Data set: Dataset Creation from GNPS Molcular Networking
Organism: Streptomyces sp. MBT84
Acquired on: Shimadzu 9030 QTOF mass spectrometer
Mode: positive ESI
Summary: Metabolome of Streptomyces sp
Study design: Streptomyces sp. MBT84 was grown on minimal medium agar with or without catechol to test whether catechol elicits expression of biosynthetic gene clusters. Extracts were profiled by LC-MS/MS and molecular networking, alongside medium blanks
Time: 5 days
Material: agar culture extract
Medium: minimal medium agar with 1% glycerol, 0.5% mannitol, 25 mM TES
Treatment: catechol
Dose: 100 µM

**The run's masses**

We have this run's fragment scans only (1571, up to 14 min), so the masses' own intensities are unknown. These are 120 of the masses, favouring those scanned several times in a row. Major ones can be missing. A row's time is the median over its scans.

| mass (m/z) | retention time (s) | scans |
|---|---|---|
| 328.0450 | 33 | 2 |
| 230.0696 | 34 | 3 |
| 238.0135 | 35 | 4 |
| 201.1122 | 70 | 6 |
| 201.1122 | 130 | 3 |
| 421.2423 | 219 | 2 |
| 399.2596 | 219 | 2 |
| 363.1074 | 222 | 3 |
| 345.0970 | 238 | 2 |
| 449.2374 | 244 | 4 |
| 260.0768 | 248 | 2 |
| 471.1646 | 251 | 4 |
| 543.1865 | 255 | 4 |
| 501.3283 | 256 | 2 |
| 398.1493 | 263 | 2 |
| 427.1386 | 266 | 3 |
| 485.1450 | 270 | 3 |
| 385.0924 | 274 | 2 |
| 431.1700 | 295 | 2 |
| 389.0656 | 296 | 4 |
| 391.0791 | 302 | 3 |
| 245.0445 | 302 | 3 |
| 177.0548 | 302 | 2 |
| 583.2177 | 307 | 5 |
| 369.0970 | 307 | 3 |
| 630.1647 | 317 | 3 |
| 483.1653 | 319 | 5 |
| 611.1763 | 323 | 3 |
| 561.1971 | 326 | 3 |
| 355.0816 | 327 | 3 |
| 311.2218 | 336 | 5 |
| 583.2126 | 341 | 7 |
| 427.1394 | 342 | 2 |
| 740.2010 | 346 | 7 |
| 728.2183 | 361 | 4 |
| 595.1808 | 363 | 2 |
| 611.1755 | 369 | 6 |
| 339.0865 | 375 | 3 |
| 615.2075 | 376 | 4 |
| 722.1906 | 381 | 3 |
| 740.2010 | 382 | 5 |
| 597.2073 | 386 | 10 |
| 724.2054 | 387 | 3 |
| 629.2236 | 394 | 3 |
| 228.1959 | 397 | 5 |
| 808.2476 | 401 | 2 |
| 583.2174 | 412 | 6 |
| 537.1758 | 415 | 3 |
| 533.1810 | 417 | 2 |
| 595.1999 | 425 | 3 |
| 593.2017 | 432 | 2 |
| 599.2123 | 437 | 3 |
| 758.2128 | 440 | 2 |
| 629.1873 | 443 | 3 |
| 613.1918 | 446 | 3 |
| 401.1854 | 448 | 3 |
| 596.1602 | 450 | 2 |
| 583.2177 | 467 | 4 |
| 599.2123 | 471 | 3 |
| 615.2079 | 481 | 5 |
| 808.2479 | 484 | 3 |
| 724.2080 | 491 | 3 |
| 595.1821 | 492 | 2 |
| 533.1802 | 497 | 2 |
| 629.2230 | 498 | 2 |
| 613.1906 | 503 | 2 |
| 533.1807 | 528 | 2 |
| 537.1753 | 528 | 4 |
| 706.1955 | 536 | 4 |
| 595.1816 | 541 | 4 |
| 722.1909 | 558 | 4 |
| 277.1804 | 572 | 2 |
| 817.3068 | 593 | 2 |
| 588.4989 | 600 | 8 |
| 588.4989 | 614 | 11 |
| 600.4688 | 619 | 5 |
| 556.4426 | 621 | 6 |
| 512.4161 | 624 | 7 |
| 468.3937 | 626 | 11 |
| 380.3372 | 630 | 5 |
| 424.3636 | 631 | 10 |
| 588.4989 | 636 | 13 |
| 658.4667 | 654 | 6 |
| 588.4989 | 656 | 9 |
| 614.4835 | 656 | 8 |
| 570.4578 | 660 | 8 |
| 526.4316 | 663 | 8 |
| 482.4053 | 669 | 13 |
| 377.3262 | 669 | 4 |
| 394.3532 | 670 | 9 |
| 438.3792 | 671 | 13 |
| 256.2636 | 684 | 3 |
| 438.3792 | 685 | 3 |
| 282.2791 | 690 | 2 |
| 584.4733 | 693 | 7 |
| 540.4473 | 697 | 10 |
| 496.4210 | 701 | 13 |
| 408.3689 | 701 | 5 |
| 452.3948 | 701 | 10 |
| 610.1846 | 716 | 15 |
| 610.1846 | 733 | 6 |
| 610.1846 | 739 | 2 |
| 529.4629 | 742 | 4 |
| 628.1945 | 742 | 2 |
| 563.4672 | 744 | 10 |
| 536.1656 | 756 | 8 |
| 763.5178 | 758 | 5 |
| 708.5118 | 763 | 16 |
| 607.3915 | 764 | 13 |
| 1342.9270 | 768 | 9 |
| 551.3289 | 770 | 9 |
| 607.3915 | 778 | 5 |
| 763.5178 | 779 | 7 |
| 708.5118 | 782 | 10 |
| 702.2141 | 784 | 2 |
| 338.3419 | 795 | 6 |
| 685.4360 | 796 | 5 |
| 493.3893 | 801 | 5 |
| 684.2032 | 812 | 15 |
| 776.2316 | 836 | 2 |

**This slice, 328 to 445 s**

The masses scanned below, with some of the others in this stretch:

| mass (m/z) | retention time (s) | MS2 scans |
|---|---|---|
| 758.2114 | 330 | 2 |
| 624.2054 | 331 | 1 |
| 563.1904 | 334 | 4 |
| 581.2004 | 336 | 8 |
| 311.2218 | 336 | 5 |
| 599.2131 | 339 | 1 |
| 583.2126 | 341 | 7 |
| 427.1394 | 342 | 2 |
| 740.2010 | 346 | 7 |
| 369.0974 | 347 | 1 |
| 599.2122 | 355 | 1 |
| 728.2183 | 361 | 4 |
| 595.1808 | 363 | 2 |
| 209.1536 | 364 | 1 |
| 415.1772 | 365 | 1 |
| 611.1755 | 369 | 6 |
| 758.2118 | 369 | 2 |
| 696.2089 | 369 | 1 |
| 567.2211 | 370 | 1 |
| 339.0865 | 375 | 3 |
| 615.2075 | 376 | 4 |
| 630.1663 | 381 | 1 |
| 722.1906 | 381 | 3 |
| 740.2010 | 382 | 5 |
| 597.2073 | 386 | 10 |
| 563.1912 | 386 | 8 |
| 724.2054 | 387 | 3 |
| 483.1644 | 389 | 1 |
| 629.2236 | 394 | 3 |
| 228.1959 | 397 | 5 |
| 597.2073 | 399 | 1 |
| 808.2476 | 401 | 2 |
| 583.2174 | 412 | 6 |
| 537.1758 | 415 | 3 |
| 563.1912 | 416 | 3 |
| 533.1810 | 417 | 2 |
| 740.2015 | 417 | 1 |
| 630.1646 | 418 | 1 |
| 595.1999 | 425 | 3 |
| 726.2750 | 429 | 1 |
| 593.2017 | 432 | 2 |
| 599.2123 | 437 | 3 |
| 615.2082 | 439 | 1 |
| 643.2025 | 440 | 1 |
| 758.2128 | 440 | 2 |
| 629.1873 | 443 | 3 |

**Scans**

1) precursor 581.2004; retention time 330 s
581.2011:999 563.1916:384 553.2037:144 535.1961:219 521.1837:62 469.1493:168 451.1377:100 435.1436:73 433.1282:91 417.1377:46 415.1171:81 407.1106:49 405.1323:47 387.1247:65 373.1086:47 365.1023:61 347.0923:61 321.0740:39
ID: Composition C31H33O11+; not identified further. Another ion of the same compound would help confirm this. Confidence 0.95.
Annotated peaks: 581.2011 = C31H33O11+ precursor; 563.1916 = C31H31O10+ (loss of H2O); 535.1961 = C30H31O9+ (loss of CH2O2); 469.1493 = C25H25O9+; 451.1377 = C25H23O8+; 435.1436 = C25H23O7+; 433.1282 = C25H21O7+; 417.1377 = C18H25O11+; 415.1171 = C25H19O6+; 407.1106 = C23H19O7+; 405.1323 = C24H21O6+; 365.1023 = C21H17O6+; 347.0923 = C21H15O5+

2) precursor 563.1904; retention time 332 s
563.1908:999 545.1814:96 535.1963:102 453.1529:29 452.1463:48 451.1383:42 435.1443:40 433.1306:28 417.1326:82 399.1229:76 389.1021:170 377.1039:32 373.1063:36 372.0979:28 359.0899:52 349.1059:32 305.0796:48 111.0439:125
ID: C31H31O10+; most likely C31H30O10 as [M+H]+. No structure assigned. Confidence 0.98.
Annotated peaks: 563.1908 = C31H31O10+ precursor; 545.1814 = C31H29O9+ (loss of H2O); 535.1963 = C30H31O9+ (loss of CO); 453.1529 = C25H25O8+; 452.1463 = C25H24O8+•; 451.1383 = C25H23O8+; 435.1443 = C25H23O7+; 417.1326 = C25H21O6+; 399.1229 = C25H19O5+; 389.1021 = C23H17O6+; 373.1063 = C23H17O5+; 372.0979 = C23H16O5+•; 359.0899 = C22H15O5+; 349.1059 = C21H17O5+; 305.0796 = C19H13O4+; 111.0439 = C6H7O2+
Ranked candidates for C31H30O10 [M+H]+: Moromycin B, CC1OC2OC3C(C)OC(c4ccc5c(c4O)C(=O)c4ccc6c(c4C5=O)C(=O)CC(C)(O)C6)CC3OC2CC1=O: 0.18; Grincamycin L, CC1OC(OC2CCC(c3ccc4c(c3O)C(=O)c3cc5c(c(O)c3C4=O)CC(C)(O)CC5=O)OC2C)C=CC1=O: 0.13; not listed: 0.69

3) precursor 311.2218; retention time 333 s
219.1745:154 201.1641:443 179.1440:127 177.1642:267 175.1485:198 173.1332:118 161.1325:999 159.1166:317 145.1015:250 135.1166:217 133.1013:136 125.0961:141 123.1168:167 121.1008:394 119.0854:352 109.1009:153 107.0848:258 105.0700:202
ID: Composition C18H31O4+; not identified further. Confidence 0.99.
Annotated peaks: 219.1745 = C15H23O+ (loss of C3H8O3); 201.1641 = C15H21+; 177.1642 = C13H21+; 175.1485 = C13H19+; 161.1325 = C12H17+; 159.1166 = C12H15+; 145.1015 = C11H13+; 135.1166 = C10H15+; 133.1013 = C10H13+; 125.0961 = C8H13O+; 123.1168 = C9H15+; 121.1008 = C9H13+; 119.0854 = C9H11+; 109.1009 = C8H13+; 107.0848 = C8H11+; 105.0700 = C8H9+

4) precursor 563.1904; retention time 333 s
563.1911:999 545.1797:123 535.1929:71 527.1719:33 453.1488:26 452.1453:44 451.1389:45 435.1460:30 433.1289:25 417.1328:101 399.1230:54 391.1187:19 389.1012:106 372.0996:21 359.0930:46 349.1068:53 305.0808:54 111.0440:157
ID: Ion formula probably C31H31O10+. Confidence 0.62.
Annotated peaks: 563.1911 = C31H31O10+ precursor; 545.1797 = C31H29O9+ (loss of H2O); 527.1719 = C31H27O8+ (loss of 2 H2O); 452.1453 = C25H24O8+•; 451.1389 = C25H23O8+; 433.1289 = C25H21O7+; 417.1328 = C25H21O6+; 399.1230 = C25H19O5+; 391.1187 = C23H19O6+; 389.1012 = C23H17O6+; 372.0996 = C23H16O5+•; 349.1068 = C21H17O5+; 305.0808 = C19H13O4+; 111.0440 = C6H7O2+
Ranked candidates for C31H30O10 [M+H]+: Moromycin B, CC1OC2OC3C(C)OC(c4ccc5c(c4O)C(=O)c4ccc6c(c4C5=O)C(=O)CC(C)(O)C6)CC3OC2CC1=O: 0.25; Grincamycin L, CC1OC(OC2CCC(c3ccc4c(c3O)C(=O)c3cc5c(c(O)c3C4=O)CC(C)(O)CC5=O)OC2C)C=CC1=O: 0.21; not listed: 0.54

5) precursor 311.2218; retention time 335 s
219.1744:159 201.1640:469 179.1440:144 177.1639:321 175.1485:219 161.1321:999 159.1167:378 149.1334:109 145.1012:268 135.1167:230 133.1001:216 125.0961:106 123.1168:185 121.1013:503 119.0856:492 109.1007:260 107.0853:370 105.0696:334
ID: Composition C18H31O4+; not identified further. Confidence 0.99.
Annotated peaks: 219.1744 = C15H23O+ (loss of C3H8O3); 201.1640 = C15H21+; 177.1639 = C13H21+; 175.1485 = C13H19+; 161.1321 = C12H17+; 159.1167 = C12H15+; 145.1012 = C11H13+; 135.1167 = C10H15+; 133.1001 = C10H13+; 125.0961 = C8H13O+; 123.1168 = C9H15+; 121.1013 = C9H13+; 119.0856 = C9H11+; 109.1007 = C8H13+; 107.0853 = C8H11+; 105.0696 = C8H9+

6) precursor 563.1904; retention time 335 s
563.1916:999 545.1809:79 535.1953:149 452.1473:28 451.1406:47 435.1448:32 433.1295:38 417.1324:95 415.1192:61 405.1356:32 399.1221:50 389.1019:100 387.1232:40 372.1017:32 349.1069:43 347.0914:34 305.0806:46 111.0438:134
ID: C31H31O10+; most likely C31H30O10 as [M+H]+. No structure assigned. Confidence 0.98.
Annotated peaks: 563.1916 = C31H31O10+ precursor; 545.1809 = C31H29O9+ (loss of H2O); 535.1953 = C30H31O9+ (loss of CO); 452.1473 = C25H24O8+•; 435.1448 = C25H23O7+; 433.1295 = C25H21O7+; 417.1324 = C25H21O6+; 399.1221 = C25H19O5+; 389.1019 = C23H17O6+; 387.1232 = C24H19O5+; 349.1069 = C21H17O5+; 347.0914 = C21H15O5+; 305.0806 = C19H13O4+; 111.0438 = C6H7O2+
Ranked candidates for C31H30O10 [M+H]+: Moromycin B, CC1OC2OC3C(C)OC(c4ccc5c(c4O)C(=O)c4ccc6c(c4C5=O)C(=O)CC(C)(O)C6)CC3OC2CC1=O: 0.18; Grincamycin L, CC1OC(OC2CCC(c3ccc4c(c3O)C(=O)c3cc5c(c(O)c3C4=O)CC(C)(O)CC5=O)OC2C)C=CC1=O: 0.13; not listed: 0.69

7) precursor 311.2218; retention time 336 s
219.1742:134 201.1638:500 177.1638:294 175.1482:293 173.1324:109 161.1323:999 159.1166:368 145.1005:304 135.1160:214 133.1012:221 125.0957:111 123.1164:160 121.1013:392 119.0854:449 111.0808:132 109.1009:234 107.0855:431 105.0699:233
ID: Composition C18H31O4+; not identified further. Confidence 0.99.
Annotated peaks: 219.1742 = C15H23O+ (loss of C3H8O3); 201.1638 = C15H21+; 177.1638 = C13H21+; 175.1482 = C13H19+; 161.1323 = C12H17+; 159.1166 = C12H15+; 145.1005 = C11H13+; 135.1160 = C10H15+; 133.1012 = C10H13+; 125.0957 = C8H13O+; 123.1164 = C9H15+; 121.1013 = C9H13+; 119.0854 = C9H11+; 111.0808 = C7H11O+; 109.1009 = C8H13+; 107.0855 = C8H11+; 105.0699 = C8H9+

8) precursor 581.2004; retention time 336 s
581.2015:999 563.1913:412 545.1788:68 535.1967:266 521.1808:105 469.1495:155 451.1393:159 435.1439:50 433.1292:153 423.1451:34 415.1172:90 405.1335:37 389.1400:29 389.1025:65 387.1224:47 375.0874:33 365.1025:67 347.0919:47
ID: Composition C31H33O11+; not identified further. Another ion of the same compound would help confirm this. Confidence 0.97.
Annotated peaks: 581.2015 = C31H33O11+ precursor; 563.1913 = C31H31O10+ (loss of H2O); 545.1788 = C31H29O9+ (loss of 2 H2O); 535.1967 = C30H31O9+ (loss of CH2O2); 521.1808 = C29H29O9+ (loss of C2H4O2); 469.1495 = C25H25O9+; 451.1393 = C25H23O8+; 435.1439 = C25H23O7+; 433.1292 = C25H21O7+; 423.1451 = C24H23O7+; 415.1172 = C25H19O6+; 405.1335 = C24H21O6+; 389.1025 = C23H17O6+; 387.1224 = C24H19O5+; 375.0874 = C22H15O6+; 365.1025 = C21H17O6+; 347.0919 = C21H15O5+

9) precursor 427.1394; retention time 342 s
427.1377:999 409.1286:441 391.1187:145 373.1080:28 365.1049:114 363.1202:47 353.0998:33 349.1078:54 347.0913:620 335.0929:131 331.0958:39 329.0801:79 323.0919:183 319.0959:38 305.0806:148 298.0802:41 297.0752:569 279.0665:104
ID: Composition C23H23O8+; not identified further. Confidence 0.99.
Annotated peaks: 427.1377 = C23H23O8+ precursor; 409.1286 = C23H21O7+ (loss of H2O); 391.1187 = C23H19O6+ (loss of 2 H2O); 373.1080 = C23H17O5+ (loss of 3 H2O); 349.1078 = C21H17O5+ (loss of C2H6O3); 347.0913 = C21H15O5+; 331.0958 = C21H15O4+; 329.0801 = C21H13O4+; 323.0919 = C19H15O5+; 319.0959 = C20H15O4+; 305.0806 = C19H13O4+; 297.0752 = C17H13O5+

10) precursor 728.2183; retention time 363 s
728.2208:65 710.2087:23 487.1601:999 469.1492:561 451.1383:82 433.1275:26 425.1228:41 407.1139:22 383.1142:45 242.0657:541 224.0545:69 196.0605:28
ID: The ion is best explained as C35H38NO16+.
Annotated peaks: 728.2208 = C35H38NO16+ precursor; 487.1601 = C25H27O10+; 469.1492 = C25H25O9+; 451.1383 = C25H23O8+; 425.1228 = C23H21O8+; 242.0657 = C10H12NO6+; 224.0545 = C10H10NO5+

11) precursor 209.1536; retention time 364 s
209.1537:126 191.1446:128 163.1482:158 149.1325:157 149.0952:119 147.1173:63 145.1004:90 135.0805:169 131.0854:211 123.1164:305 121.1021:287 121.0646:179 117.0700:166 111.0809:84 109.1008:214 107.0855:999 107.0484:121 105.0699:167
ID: Composition C13H21O2+; not identified further. Confidence 0.99.
Annotated peaks: 209.1537 = C13H21O2+ precursor; 163.1482 = C12H19+ (loss of CH2O2); 149.1325 = C11H17+ (loss of C2H4O2); 149.0952 = C10H13O+ (loss of C3H8O); 147.1173 = C11H15+ (loss of C2H6O2); 145.1004 = C11H13+; 135.0805 = C9H11O+ (loss of C4H10O); 131.0854 = C10H11+; 123.1164 = C9H15+ (loss of C4H6O2); 121.0646 = C8H9O+ (loss of C5H12O); 111.0809 = C7H11O+ (loss of C6H10O); 109.1008 = C8H13+; 107.0855 = C8H11+; 107.0484 = C7H7O+; 105.0699 = C8H9+

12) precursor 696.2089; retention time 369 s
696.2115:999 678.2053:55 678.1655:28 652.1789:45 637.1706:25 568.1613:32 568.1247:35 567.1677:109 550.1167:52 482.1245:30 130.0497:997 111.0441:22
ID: Neutral losses: C5H7NO3 to 567.1677. By mass alone: 130.0497 C5H8NO3+. Ranked ion formulas (unconfirmed): C38H34NO12+, score 0.35. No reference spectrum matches.

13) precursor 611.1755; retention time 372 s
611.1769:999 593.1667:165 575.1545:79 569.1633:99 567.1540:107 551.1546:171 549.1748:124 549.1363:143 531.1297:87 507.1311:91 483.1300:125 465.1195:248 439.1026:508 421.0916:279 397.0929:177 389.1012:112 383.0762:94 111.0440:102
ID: Ion formula probably C31H31O13+. Confidence 0.84.
Annotated peaks: 611.1769 = C31H31O13+ precursor; 593.1667 = C31H29O12+ (loss of H2O); 575.1545 = C31H27O11+ (loss of 2 H2O); 569.1633 = C29H29O12+ (loss of C2H2O); 551.1546 = C29H27O11+ (loss of C2H4O2); 549.1748 = C30H29O10+ (loss of CH2O3); 549.1363 = C29H25O11+ (loss of C2H6O2); 531.1297 = C29H23O10+; 483.1300 = C25H23O10+; 465.1195 = C25H21O9+; 439.1026 = C23H19O9+; 421.0916 = C23H17O8+; 397.0929 = C21H17O8+; 389.1012 = C23H17O6+; 383.0762 = C20H15O8+; 111.0440 = C6H7O2+

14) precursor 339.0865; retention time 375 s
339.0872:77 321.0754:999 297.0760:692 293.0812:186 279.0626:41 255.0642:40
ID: Neutral formula C19H14O6 ([M+H]+); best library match Rabelomycin, SMILES c1cc(O)c2c(c1)C(=O)c1c(c(O)cc3c1C(=O)CC(C)(O)C3)C2=O. (Angucyclines).
Annotated peaks: 339.0872 = C19H15O6+ precursor; 321.0754 = C19H13O5+ (loss of H2O); 297.0760 = C17H13O5+ (loss of C2H2O); 293.0812 = C18H13O4+ (loss of CH2O2); 255.0642 = C15H11O4+ (loss of C4H4O2)

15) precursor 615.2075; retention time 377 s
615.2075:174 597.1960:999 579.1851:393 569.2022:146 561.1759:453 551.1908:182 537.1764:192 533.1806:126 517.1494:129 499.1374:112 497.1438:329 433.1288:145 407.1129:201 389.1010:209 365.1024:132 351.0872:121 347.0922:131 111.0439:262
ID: C31H35O13+; most likely C31H34O13 as [M+H]+. No structure assigned. Confidence 0.95.
Annotated peaks: 615.2075 = C31H35O13+ precursor; 597.1960 = C31H33O12+ (loss of H2O); 579.1851 = C31H31O11+ (loss of 2 H2O); 569.2022 = C30H33O11+ (loss of CH2O2); 561.1759 = C31H29O10+ (loss of 3 H2O); 551.1908 = C30H31O10+ (loss of CH2O2 + H2O); 537.1764 = C29H29O10+ (loss of C2H6O3); 533.1806 = C30H29O9+; 517.1494 = C29H25O9+; 499.1374 = C29H23O8+; 497.1438 = C26H25O10+; 433.1288 = C25H21O7+; 407.1129 = C23H19O7+; 389.1010 = C23H17O6+; 365.1024 = C21H17O6+; 351.0872 = C20H15O6+; 347.0922 = C21H15O5+; 111.0439 = C6H7O2+

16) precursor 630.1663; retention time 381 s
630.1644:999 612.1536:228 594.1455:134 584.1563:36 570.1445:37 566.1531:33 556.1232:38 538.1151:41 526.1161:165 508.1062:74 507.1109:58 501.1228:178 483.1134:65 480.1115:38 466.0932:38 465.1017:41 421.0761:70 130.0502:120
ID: Level 4: C26H30F2N3O11P | [M+H]+.
Annotated peaks: 630.1644 = C26H31F2N3O11P+ precursor; 612.1536 = C26H29F2N3O10P+ (loss of H2O); 594.1455 = C26H27F2N3O9P+ (loss of 2 H2O); 584.1563 = C25H30FN2O11P+•; 570.1445 = C24H27F2N3O9P+ (loss of C2H4O2); 566.1531 = C24H29N3O11P+ (loss of C2H2F2); 556.1232 = C23H26FN2O11P+•; 501.1228 = C21H24F2N2O8P+; 483.1134 = C21H22F2N2O7P+; 130.0502 = C5H8NO3+

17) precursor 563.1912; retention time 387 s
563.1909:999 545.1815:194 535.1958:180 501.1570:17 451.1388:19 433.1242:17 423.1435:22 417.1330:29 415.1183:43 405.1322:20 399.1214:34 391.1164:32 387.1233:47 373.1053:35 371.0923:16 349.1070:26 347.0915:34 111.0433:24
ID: Ion formula probably C31H31O10+. Confidence 0.62.
Annotated peaks: 563.1909 = C31H31O10+ precursor; 545.1815 = C31H29O9+ (loss of H2O); 535.1958 = C30H31O9+ (loss of CO); 451.1388 = C25H23O8+; 423.1435 = C24H23O7+; 417.1330 = C25H21O6+; 415.1183 = C25H19O6+; 405.1322 = C24H21O6+; 399.1214 = C25H19O5+; 391.1164 = C23H19O6+; 387.1233 = C24H19O5+; 373.1053 = C23H17O5+; 371.0923 = C23H15O5+; 349.1070 = C21H17O5+; 347.0915 = C21H15O5+; 111.0433 = C6H7O2+

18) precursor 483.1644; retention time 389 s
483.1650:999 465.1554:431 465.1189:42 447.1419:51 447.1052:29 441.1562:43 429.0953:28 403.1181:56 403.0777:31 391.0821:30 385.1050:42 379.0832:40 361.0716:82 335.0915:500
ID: Ion formula probably C26H27O9+. Confidence 0.69.
Annotated peaks: 483.1650 = C26H27O9+ precursor; 465.1554 = C26H25O8+ (loss of H2O); 447.1419 = C26H23O7+ (loss of 2 H2O); 403.1181 = C24H19O6+; 335.0915 = C20H15O5+

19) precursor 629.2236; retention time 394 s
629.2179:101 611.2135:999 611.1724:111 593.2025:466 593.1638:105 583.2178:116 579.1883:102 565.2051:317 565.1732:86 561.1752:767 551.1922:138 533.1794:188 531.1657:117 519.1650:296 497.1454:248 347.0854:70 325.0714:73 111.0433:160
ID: C32H37O13+; most likely C32H36O13 as [M+H]+. No structure assigned. Confidence 0.95.
Annotated peaks: 629.2179 = C32H37O13+ precursor; 611.2135 = C32H35O12+ (loss of H2O); 593.2025 = C32H33O11+ (loss of 2 H2O); 583.2178 = C31H35O11+ (loss of CH2O2); 565.2051 = C31H33O10+ (loss of CH2O2 + H2O); 561.1752 = C31H29O10+; 551.1922 = C30H31O10+ (loss of C2H6O3); 533.1794 = C30H29O9+; 531.1657 = C30H27O9+; 519.1650 = C29H27O9+; 497.1454 = C26H25O10+; 325.0714 = C18H13O6+; 111.0433 = C6H7O2+

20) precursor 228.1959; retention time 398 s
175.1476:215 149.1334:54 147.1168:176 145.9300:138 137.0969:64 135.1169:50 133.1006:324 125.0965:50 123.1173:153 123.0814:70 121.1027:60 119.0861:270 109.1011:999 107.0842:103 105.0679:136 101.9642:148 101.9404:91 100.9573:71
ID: Composition C13H26NO2+; not identified further. Confidence 1.00.
Annotated peaks: 175.1476 = C13H19+ (loss of 2 H2O + NH3); 147.1168 = C11H15+; 135.1169 = C10H15+; 133.1006 = C10H13+; 125.0965 = C8H13O+; 123.1173 = C9H15+; 119.0861 = C9H11+; 109.1011 = C8H13+

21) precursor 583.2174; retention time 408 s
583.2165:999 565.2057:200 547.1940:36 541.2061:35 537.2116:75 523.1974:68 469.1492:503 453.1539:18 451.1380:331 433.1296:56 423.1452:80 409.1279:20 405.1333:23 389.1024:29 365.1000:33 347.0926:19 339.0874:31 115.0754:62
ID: C31H35O11+; most likely C31H34O11 as [M+H]+. No structure assigned. Confidence 0.93.
Annotated peaks: 583.2165 = C31H35O11+ precursor; 565.2057 = C31H33O10+ (loss of H2O); 547.1940 = C31H31O9+ (loss of 2 H2O); 541.2061 = C29H33O10+ (loss of C2H2O); 537.2116 = C30H33O9+ (loss of CH2O2); 523.1974 = C29H31O9+ (loss of C2H4O2); 469.1492 = C25H25O9+; 451.1380 = C25H23O8+; 433.1296 = C25H21O7+; 423.1452 = C24H23O7+; 409.1279 = C23H21O7+; 405.1333 = C24H21O6+; 389.1024 = C23H17O6+; 339.0874 = C19H15O6+; 115.0754 = C6H11O2+

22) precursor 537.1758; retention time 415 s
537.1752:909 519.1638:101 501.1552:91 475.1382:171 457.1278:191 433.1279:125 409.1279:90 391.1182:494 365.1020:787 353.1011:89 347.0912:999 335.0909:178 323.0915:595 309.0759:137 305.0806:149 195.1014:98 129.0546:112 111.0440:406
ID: Composition C29H29O10+; not identified further. Confidence 1.00.
Annotated peaks: 537.1752 = C29H29O10+ precursor; 519.1638 = C29H27O9+ (loss of H2O); 501.1552 = C29H25O8+ (loss of 2 H2O); 475.1382 = C27H23O8+ (loss of C2H6O2); 457.1278 = C27H21O7+; 433.1279 = C25H21O7+; 409.1279 = C23H21O7+; 391.1182 = C23H19O6+; 365.1020 = C21H17O6+; 353.1011 = C20H17O6+; 347.0912 = C21H15O5+; 335.0909 = C20H15O5+; 323.0915 = C19H15O5+; 309.0759 = C18H13O5+; 305.0806 = C19H13O4+; 195.1014 = C11H15O3+; 129.0546 = C6H9O3+; 111.0440 = C6H7O2+

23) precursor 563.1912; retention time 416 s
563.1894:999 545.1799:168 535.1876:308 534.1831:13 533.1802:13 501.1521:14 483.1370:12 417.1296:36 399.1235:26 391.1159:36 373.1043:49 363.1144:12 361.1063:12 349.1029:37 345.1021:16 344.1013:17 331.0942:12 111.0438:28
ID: The ion is best explained as C22H25F2N10O6+.
Annotated peaks: 563.1894 = C22H25F2N10O6+ precursor; 545.1799 = C22H23F2N10O5+ (loss of H2O); 533.1802 = C21H23F2N10O5+ (loss of CH2O); 111.0438 = C6H7O2+

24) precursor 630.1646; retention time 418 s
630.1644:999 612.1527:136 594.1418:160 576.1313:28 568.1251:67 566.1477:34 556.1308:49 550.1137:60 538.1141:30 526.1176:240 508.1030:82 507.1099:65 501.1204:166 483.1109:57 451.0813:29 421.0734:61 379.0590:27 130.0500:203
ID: Ion C32H21FN9O5+; neutral C32H20FN9O5, RDBE 27; structure open.
Annotated peaks: 630.1644 = C32H21FN9O5+ precursor; 612.1527 = C32H19FN9O4+ (loss of H2O); 594.1418 = C32H17FN9O3+ (loss of 2 H2O); 568.1251 = C30H15FN9O3+ (loss of C2H6O2); 566.1477 = C31H17FN9O2+ (loss of CH2O2 + H2O); 556.1308 = C31H17FN6O4+•; 130.0500 = C5H8NO3+

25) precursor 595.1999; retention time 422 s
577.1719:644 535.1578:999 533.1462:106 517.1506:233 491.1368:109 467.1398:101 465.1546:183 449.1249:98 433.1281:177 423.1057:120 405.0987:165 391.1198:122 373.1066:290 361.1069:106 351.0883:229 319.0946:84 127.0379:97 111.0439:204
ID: Neutral losses: C6H6 to 517.1506. By mass alone: 111.0439 C6H7O2+. Formula: undetermined. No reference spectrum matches.

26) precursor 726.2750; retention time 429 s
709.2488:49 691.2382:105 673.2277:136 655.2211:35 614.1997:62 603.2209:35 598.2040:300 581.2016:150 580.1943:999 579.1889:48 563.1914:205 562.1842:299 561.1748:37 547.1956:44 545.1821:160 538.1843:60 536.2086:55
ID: Neutral losses: H2O + NH3 to 691.2382. Ranked ion formulas (unconfirmed): C37H44NO14+, score 0.42. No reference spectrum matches.

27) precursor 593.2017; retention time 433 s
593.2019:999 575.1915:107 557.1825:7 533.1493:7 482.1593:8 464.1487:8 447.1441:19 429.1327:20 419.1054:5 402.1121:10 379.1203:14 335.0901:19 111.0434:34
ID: C32H33O11+; most likely C32H32O11 as [M+H]+. No structure assigned. Confidence 0.94.
Annotated peaks: 593.2019 = C32H33O11+ precursor; 575.1915 = C32H31O10+ (loss of H2O); 557.1825 = C32H29O9+ (loss of 2 H2O); 447.1441 = C26H23O7+; 429.1327 = C26H21O6+; 335.0901 = C20H15O5+; 111.0434 = C6H7O2+
Ranked candidates for C32H32O11 [M+H]+: Grincamycin M, COc1cc2c(c3c1CC(C)(O)CC3=O)C(=O)c1ccc(C3CC4OC5CC(=O)C(C)OC5OC4C(C)O3)c(O)c1C2=O: 0.20; not listed: 0.80

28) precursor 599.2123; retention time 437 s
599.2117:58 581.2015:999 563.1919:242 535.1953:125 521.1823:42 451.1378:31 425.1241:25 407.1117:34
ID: C31H35O12+; most likely C31H34O12 as [M+H]+. No structure assigned. Confidence 0.91.
Annotated peaks: 599.2117 = C31H35O12+ precursor; 581.2015 = C31H33O11+ (loss of H2O); 563.1919 = C31H31O10+ (loss of 2 H2O); 535.1953 = C30H31O9+ (loss of CH2O2 + H2O); 521.1823 = C29H29O9+ (loss of C2H6O3)

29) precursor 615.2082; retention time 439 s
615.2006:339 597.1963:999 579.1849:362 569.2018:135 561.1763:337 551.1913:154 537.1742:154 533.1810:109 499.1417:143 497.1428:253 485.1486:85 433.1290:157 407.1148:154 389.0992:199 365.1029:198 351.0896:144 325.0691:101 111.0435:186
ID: C31H35O13+; most likely C31H34O13 as [M+H]+. No structure assigned. Confidence 0.95.
Annotated peaks: 615.2006 = C31H35O13+ precursor; 597.1963 = C31H33O12+ (loss of H2O); 579.1849 = C31H31O11+ (loss of 2 H2O); 569.2018 = C30H33O11+ (loss of CH2O2); 561.1763 = C31H29O10+ (loss of 3 H2O); 551.1913 = C30H31O10+ (loss of CH2O2 + H2O); 537.1742 = C29H29O10+ (loss of C2H6O3); 533.1810 = C30H29O9+; 497.1428 = C26H25O10+; 433.1290 = C25H21O7+; 365.1029 = C21H17O6+; 325.0691 = C18H13O6+; 111.0435 = C6H7O2+

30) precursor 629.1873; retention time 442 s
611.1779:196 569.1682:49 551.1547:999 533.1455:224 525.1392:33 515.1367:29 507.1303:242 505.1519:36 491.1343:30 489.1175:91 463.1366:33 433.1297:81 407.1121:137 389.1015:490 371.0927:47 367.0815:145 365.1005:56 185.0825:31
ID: C31H33O14+; most likely C31H32O14 as [M+H]+. No structure assigned. Confidence 0.97.
Annotated peaks: 611.1779 = C31H31O13+ (loss of H2O); 551.1547 = C29H27O11+ (loss of C2H6O3); 533.1455 = C29H25O10+; 507.1303 = C27H23O10+; 433.1297 = C25H21O7+; 407.1121 = C23H19O7+; 389.1015 = C23H17O6+; 371.0927 = C23H15O5+; 367.0815 = C20H15O7+; 365.1005 = C21H17O6+
Ranked candidates for C31H32O14 [M+H]+: Vineomycin F, CC(=O)OC1OC2C(C)OC(c3ccc4c(c3O)C(=O)c3ccc(CC(C)(O)CC(=O)O)c(O)c3C4=O)CC2OC1CC(=O)O: 0.23; not listed: 0.77

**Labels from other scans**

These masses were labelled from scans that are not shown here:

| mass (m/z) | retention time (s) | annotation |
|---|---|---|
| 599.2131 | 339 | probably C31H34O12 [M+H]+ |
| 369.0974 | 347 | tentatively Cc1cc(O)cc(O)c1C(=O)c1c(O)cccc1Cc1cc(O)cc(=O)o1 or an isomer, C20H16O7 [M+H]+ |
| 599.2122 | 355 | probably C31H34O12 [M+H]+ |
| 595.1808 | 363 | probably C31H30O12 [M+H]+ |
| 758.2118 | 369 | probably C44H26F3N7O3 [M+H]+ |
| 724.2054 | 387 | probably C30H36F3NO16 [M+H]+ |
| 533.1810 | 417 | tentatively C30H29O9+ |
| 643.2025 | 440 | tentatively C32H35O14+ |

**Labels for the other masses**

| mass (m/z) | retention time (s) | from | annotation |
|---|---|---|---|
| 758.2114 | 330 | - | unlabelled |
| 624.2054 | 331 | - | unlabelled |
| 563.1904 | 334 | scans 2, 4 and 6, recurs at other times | probably C31H30O10 [M+H]+ (perhaps background, or a peak's tail) |
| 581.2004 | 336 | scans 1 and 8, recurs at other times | probably C31H33O11+ (perhaps background, or a peak's tail) |
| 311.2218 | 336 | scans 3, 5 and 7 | C18H31O4+ |
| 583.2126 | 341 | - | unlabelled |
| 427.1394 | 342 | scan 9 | C23H23O8+ |
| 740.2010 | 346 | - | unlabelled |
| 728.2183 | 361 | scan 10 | C35H38NO16+ |
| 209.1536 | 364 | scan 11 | C13H21O2+ |
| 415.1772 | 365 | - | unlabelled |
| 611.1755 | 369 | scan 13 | tentatively C31H31O13+ |
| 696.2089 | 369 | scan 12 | unlabelled |
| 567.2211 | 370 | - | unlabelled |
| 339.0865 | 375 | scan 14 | putatively Rabelomycin, C19H14O6 [M+H]+ |
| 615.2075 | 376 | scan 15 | probably C31H34O13 [M+H]+ |
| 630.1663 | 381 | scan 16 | probably C26H30F2N3O11P [M+H]+ |
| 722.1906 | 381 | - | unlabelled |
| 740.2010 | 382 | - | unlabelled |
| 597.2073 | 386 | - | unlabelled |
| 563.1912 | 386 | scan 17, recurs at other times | tentatively C31H31O10+ (perhaps background, or a peak's tail) |
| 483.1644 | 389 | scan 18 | tentatively C26H27O9+ |
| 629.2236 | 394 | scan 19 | probably C32H36O13 [M+H]+ |
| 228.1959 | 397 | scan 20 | C13H26NO2+ |
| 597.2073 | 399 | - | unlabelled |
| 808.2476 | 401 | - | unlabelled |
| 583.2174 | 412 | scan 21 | probably C31H34O11 [M+H]+ |
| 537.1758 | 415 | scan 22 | C29H29O10+ |
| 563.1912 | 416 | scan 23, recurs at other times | C22H25F2N10O6+ (perhaps background, or a peak's tail) |
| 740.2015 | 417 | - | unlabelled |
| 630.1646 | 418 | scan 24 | C32H21FN9O5+ |
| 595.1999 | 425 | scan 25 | unlabelled |
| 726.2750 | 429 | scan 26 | unlabelled |
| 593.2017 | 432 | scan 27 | probably C32H32O11 [M+H]+ |
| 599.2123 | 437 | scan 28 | probably C31H34O12 [M+H]+ |
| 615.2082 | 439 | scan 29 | probably C31H34O13 [M+H]+ |
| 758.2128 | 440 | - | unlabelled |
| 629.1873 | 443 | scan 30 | probably C31H32O14 [M+H]+ |